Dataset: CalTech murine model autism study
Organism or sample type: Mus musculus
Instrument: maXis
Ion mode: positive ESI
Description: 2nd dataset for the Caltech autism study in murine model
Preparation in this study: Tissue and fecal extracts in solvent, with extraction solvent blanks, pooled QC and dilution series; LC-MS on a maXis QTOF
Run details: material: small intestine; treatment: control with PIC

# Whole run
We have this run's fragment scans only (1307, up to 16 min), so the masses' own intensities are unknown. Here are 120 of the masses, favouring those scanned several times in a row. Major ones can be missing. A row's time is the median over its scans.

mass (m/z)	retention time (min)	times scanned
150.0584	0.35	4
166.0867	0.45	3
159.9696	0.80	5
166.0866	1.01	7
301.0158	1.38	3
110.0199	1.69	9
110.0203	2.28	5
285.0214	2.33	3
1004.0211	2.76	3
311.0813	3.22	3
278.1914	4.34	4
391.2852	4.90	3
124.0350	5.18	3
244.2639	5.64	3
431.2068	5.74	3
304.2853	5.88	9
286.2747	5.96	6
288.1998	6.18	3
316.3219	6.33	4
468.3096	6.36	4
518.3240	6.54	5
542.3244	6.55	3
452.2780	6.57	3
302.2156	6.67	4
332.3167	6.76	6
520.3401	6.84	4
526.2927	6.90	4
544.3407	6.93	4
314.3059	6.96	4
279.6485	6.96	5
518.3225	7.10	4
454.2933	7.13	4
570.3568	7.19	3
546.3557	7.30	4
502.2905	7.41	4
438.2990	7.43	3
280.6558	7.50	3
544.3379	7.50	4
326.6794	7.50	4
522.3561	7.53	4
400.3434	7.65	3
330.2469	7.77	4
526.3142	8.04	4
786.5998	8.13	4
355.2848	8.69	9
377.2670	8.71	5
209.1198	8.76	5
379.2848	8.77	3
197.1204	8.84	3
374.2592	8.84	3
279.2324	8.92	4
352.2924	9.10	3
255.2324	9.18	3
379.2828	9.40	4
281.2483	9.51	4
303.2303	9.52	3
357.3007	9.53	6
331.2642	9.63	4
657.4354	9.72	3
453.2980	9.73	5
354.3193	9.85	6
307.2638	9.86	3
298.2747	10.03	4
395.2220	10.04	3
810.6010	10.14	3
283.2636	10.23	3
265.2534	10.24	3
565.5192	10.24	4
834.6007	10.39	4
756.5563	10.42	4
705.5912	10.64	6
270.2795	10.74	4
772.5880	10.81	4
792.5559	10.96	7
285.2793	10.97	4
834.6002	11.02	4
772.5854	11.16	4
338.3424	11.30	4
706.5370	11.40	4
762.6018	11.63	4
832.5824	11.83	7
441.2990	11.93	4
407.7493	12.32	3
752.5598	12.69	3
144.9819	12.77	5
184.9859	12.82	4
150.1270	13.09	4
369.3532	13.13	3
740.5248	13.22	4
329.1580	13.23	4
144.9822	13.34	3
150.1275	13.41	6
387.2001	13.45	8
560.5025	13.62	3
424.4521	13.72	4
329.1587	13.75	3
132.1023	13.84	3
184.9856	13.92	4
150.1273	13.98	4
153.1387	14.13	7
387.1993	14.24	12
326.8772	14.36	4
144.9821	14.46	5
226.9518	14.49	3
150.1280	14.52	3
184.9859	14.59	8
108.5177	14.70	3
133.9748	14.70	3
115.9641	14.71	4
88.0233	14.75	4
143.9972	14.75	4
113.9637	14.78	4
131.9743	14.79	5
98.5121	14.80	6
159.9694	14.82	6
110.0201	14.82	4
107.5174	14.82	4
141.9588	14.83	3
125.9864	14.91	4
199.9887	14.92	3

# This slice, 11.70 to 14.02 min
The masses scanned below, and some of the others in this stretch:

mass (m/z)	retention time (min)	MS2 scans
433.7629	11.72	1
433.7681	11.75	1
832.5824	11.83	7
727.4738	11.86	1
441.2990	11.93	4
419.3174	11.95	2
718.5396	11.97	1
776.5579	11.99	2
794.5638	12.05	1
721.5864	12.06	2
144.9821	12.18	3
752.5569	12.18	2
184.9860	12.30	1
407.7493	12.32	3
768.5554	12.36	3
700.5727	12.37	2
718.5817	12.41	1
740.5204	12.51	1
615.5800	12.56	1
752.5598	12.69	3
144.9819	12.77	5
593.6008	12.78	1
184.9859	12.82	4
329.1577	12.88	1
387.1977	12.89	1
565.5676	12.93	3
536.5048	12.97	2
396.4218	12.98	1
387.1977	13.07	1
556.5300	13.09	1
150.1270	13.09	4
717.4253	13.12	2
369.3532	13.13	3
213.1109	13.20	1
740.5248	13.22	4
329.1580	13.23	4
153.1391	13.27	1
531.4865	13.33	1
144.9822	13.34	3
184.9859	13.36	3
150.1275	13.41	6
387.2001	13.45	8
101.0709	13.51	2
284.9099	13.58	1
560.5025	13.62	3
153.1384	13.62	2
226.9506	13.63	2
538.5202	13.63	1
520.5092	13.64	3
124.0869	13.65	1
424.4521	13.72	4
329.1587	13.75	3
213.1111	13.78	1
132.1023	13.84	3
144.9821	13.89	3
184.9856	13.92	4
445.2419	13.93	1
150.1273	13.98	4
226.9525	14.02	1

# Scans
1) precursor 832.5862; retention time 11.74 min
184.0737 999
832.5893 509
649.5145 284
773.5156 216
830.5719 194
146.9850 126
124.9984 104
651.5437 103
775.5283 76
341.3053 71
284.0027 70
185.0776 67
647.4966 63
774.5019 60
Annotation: Tentatively the lipid PC 40:7 (C48H82NO8P, [M+H]+).
Fragment ions:
  832.5893: C48H83NO8P+ (precursor)
  775.5283: C45H76O8P+ (C3H7N lost)
  773.5156: C45H74O8P+ (C3H9N lost)
  649.5145: C36H74O7P+
  341.3053: C21H41O3+
  184.0737: C5H15NO4P+
  146.9850: C4H4O4P+

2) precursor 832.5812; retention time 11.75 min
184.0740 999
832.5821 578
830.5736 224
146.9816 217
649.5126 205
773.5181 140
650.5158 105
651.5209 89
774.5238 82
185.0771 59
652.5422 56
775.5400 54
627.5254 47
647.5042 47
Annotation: Best ion formula, uncertain: C46H84NNaO8P+.
Fragment ions:
  832.5821: C46H84NNaO8P+ (precursor)
  146.9816: C2H5NaO4P+

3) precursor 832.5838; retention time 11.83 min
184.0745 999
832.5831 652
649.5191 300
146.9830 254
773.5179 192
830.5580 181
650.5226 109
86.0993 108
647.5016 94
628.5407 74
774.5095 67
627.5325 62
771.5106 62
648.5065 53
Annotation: Composition C48H83NO8P+; not identified further. A better scan would help confirm this.

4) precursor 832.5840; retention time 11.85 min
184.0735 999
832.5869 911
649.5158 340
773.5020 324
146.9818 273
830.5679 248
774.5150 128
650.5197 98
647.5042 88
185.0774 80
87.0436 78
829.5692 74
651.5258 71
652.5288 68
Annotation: Best ion formula, uncertain: C46H84NNaO8P+.
Fragment ions:
  832.5869: C46H84NNaO8P+ (precursor)
  774.5150: C43H76NaO8P+•
  146.9818: C2H5NaO4P+
  87.0436: C4H7O2+

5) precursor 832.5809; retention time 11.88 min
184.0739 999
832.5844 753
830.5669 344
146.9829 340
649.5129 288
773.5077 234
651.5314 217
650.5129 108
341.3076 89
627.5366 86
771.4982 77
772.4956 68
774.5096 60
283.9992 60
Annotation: Best ion formula, uncertain: C46H84NNaO8P+.
Fragment ions:
  832.5844: C46H84NNaO8P+ (precursor)
  773.5077: C43H75NaO8P+ (C3H9N lost)
  627.5366: C41H71O4+

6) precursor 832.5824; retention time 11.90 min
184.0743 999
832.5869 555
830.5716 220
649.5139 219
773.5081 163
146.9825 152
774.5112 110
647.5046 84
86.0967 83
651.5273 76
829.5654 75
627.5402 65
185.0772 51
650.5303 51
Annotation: Best ion formula, uncertain: C46H84NNaO8P+.
Fragment ions:
  832.5869: C46H84NNaO8P+ (precursor)
  773.5081: C43H75NaO8P+ (C3H9N lost)
  146.9825: C2H5NaO4P+
  86.0967: C5H12N+

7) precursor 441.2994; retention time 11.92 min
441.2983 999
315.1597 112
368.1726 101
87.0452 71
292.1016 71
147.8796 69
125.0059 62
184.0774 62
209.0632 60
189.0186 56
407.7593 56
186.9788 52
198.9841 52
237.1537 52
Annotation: Best ion formula, uncertain: C26H42NaO4+. Another ion of the same compound would help confirm this.

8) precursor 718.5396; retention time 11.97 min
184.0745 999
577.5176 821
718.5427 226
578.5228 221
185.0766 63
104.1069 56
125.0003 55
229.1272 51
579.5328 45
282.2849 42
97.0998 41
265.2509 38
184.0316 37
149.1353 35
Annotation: Composition C39H77NO8P+; not identified further. A better scan would help confirm this.

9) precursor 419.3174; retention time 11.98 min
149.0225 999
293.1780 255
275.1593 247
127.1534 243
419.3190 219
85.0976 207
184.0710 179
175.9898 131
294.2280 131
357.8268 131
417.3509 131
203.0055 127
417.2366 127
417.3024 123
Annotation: Best ion formula, uncertain: C26H43O4+. A better scan would help confirm this. Much of the strong signal is not assigned to this ion.

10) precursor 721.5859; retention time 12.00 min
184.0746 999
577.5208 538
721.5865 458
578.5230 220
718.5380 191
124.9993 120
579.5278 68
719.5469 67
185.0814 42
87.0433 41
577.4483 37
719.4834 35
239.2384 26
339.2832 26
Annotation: Best ion formula, uncertain: C39H82N2O7P+. A better scan would help confirm this.

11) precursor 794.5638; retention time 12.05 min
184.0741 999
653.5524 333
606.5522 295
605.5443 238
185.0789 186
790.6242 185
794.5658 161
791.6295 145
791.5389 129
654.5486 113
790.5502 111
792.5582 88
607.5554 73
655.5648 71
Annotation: Best ion formula, uncertain: C45H79NO8P+. The selected precursor is its M+2 isotope peak.

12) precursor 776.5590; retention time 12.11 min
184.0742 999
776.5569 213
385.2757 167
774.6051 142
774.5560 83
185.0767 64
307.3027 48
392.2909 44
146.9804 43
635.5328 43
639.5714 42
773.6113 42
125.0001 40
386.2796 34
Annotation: Ion C45H79NO7P+, likely [M+H]+ of C45H78NO7P; structure open.
Fragment ions:
  776.5569: C45H79NO7P+ (precursor)
  639.5714: C43H75O3+
  392.2909: C20H43NO4P+
  184.0742: C5H15NO4P+

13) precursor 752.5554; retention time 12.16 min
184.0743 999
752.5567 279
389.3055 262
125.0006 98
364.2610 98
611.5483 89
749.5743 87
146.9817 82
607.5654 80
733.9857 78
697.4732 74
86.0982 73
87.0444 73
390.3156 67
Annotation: Best ion formula, uncertain: C43H79NO7P+.
Fragment ions:
  752.5567: C43H79NO7P+ (precursor)
  607.5654: C39H75O4+
  390.3156: C28H40N+
  389.3055: C25H41O3+
  364.2610: C18H39NO4P+
  184.0743: C5H15NO4P+
  125.0006: C2H6O4P+
  87.0444: C4H7O2+

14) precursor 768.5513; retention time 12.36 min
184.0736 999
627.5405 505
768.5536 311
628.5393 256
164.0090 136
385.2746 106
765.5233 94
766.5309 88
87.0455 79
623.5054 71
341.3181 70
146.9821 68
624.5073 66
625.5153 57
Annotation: Ion C43H79NO8P+, likely [M+H]+ of C43H78NO8P; structure open.
Fragment ions:
  768.5536: C43H79NO8P+ (precursor)
  628.5393: C37H75NO4P+
  625.5153: C34H74O7P+
  623.5054: C41H67O4+
  385.2746: C25H37O3+
  184.0736: C5H15NO4P+

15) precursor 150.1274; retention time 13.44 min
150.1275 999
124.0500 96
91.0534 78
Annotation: Best ion formula, uncertain: C10H16N+. A better scan would help confirm this.

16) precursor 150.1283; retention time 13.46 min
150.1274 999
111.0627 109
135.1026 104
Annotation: Best ion formula, uncertain: C10H16N+. A better scan would help confirm this.

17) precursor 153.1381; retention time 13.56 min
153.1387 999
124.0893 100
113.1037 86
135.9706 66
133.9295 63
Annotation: Best ion formula, uncertain: C9H17N2+. A better scan would help confirm this.

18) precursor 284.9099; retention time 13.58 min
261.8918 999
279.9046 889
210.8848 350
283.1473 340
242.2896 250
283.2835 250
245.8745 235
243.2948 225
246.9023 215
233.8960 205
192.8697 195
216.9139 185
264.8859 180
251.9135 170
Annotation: Reads as inorganic or metal-containing ion.

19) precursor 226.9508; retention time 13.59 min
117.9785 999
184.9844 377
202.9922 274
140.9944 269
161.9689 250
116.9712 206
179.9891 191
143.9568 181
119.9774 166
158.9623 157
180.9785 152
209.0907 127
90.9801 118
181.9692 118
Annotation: Reads as salt cluster ion.

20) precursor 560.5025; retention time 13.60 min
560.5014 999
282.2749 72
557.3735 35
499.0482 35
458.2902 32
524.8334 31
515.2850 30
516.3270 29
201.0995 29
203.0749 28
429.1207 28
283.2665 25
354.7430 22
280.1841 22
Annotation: Composition C34H67NNaO3+; not identified further. Another ion of the same compound would help confirm this.

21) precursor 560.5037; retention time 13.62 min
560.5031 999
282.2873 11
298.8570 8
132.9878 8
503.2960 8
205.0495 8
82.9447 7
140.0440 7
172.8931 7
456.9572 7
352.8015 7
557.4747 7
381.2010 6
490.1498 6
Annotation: Composition C34H67NNaO3+; not identified further. Another ion of the same compound would help confirm this.

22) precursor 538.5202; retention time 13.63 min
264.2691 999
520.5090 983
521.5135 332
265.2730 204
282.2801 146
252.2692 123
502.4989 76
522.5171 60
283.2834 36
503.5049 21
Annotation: [M+H]+ of Cer 18:1;O2/16:0, C34H67NO3 (rule-based lipid annotation). Double-bond positions are not determined.
Fragment ions:
  520.5090: C34H66NO2+ (H2O lost)
  502.4989: C34H64NO+ (2 H2O lost)
  282.2801: C18H36NO+
  264.2691: C18H34N+
  252.2692: C17H34N+

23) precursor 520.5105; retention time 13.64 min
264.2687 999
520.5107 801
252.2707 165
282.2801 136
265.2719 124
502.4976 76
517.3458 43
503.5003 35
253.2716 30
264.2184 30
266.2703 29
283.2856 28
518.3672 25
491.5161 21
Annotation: Appears at about the same time as scan 22, and together they fit one molecule, C34H67NO3, as [M+H]+ there and [M+H-H2O]+ here. That would make the ion C34H66NO2+.
Fragment ions:
  520.5107: C34H66NO2+ (precursor)
  502.4976: C34H64NO+ (H2O lost)
  282.2801: C18H36NO+
  264.2687: C18H34N+

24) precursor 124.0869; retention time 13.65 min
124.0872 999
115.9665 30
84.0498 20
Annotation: Best ion formula, uncertain: C6H10N3+. A better scan would help confirm this.

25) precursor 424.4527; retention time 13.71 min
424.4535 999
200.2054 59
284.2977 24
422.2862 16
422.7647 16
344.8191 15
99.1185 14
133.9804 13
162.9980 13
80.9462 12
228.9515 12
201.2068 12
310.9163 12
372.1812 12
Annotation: Best ion formula, uncertain: C28H58NO+. A better scan would help confirm this.

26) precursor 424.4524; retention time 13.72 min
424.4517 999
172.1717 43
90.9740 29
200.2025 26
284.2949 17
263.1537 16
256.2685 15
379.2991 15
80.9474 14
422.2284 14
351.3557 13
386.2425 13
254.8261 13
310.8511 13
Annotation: Best ion formula, uncertain: C28H58NO+. A better scan would help confirm this.

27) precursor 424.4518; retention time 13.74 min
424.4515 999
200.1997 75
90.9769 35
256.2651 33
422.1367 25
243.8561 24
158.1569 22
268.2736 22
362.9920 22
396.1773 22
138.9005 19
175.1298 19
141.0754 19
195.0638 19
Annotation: Best ion formula, uncertain: C28H58NO+. A better scan would help confirm this.

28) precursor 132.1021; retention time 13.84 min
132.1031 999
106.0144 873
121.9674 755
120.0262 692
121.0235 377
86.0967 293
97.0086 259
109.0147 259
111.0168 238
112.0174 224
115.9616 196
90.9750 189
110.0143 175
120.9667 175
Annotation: Ion C6H14NO2+, likely [M+H]+ of C6H13NO2; structure open. Much of the strong signal is not assigned to this ion.

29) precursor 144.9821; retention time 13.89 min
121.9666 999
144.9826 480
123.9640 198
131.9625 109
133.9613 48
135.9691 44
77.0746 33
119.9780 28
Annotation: Reads as inorganic or metal-containing ion.

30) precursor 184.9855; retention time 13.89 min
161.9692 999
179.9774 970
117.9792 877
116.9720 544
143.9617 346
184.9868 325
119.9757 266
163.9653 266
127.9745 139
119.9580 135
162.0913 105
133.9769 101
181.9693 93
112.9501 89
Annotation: Reads as inorganic or metal-containing ion.

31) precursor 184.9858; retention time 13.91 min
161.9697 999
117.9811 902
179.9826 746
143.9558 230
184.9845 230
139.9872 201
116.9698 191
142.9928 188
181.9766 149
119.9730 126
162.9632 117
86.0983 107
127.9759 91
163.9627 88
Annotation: Reads as inorganic or metal-containing ion.

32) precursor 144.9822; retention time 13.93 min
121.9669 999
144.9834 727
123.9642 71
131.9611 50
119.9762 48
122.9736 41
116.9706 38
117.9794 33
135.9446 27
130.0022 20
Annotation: Reads as inorganic or metal-containing ion.

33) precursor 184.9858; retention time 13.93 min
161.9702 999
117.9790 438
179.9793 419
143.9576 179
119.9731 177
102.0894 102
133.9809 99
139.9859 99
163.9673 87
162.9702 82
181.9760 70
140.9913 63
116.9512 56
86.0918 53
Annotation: Reads as inorganic or metal-containing ion.

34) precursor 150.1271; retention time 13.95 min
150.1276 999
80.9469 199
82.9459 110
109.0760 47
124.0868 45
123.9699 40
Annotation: Best ion formula, uncertain: C10H16N+.

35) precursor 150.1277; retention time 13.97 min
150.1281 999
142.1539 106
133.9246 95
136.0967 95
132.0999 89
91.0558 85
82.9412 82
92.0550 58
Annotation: Best ion formula, uncertain: C10H16N+.

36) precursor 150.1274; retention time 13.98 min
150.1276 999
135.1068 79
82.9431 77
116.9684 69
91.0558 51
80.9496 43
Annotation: Best ion formula, uncertain: C10H16N+.

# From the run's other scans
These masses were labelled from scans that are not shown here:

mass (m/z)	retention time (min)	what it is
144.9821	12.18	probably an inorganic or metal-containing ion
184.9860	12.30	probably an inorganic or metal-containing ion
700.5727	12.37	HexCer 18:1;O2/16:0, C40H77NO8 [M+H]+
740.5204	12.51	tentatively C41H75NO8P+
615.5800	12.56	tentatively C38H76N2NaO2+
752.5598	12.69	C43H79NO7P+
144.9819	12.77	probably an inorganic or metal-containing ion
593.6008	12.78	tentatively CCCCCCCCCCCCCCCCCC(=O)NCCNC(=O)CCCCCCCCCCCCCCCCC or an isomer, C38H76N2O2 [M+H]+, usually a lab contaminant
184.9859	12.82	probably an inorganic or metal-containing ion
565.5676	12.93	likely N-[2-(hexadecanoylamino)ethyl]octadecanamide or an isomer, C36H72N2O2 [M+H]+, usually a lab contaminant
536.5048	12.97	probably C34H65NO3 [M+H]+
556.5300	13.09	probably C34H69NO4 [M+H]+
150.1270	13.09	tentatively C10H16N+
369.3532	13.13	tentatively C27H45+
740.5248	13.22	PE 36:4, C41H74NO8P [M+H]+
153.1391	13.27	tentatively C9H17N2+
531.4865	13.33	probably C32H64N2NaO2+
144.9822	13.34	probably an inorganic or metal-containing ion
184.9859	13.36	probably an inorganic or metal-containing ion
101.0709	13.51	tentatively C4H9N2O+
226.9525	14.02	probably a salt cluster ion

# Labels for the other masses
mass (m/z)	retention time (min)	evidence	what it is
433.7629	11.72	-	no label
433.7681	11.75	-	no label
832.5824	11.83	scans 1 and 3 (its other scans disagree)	tentatively PC 40:7, C48H82NO8P [M+H]+
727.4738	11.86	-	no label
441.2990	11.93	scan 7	tentatively C26H42NaO4+
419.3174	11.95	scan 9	tentatively C26H43O4+ (the spectrum may be mixed)
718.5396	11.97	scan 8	probably C39H77NO8P+
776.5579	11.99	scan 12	probably C45H78NO7P [M+H]+
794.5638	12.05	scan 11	perhaps an isotope peak of C45H79NO8P+
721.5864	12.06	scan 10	tentatively C39H82N2O7P+
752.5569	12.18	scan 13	tentatively C43H79NO7P+
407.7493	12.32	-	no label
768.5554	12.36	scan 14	probably C43H78NO8P [M+H]+
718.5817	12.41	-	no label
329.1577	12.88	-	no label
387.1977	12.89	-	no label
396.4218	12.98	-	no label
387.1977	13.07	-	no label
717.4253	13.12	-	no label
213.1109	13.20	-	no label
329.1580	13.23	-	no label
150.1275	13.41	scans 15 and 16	tentatively C10H16N+
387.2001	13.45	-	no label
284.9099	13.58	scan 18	probably an inorganic or metal-containing ion
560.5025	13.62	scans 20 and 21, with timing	probably [M+Na]+ of the molecule that gives 538.5202 (Cer 18:1;O2/16:0)
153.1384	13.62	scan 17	tentatively C9H17N2+
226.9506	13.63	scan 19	probably a salt cluster ion
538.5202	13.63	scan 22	Cer 18:1;O2/16:0, C34H67NO3 [M+H]+
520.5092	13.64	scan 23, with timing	probably [M+H-H2O]+ of the molecule that gives 538.5202 (Cer 18:1;O2/16:0)
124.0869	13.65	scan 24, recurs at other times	tentatively C6H10N3+ (perhaps background, or a peak's tail)
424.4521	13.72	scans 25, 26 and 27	tentatively C28H58NO+
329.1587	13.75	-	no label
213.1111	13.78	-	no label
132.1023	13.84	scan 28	probably C6H13NO2 [M+H]+ (the spectrum may be mixed)
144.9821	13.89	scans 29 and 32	probably an inorganic or metal-containing ion
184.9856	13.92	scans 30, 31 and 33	probably an inorganic or metal-containing ion
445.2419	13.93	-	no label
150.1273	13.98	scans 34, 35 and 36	tentatively C10H16N+

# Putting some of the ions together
- At 13.63 min, 3 masses probably come from one molecule, Cer 18:1;O2/16:0 (C34H67NO3): 538.5202 [M+H]+, 560.5025 [M+Na]+ and 520.5092 [M+H-H2O]+.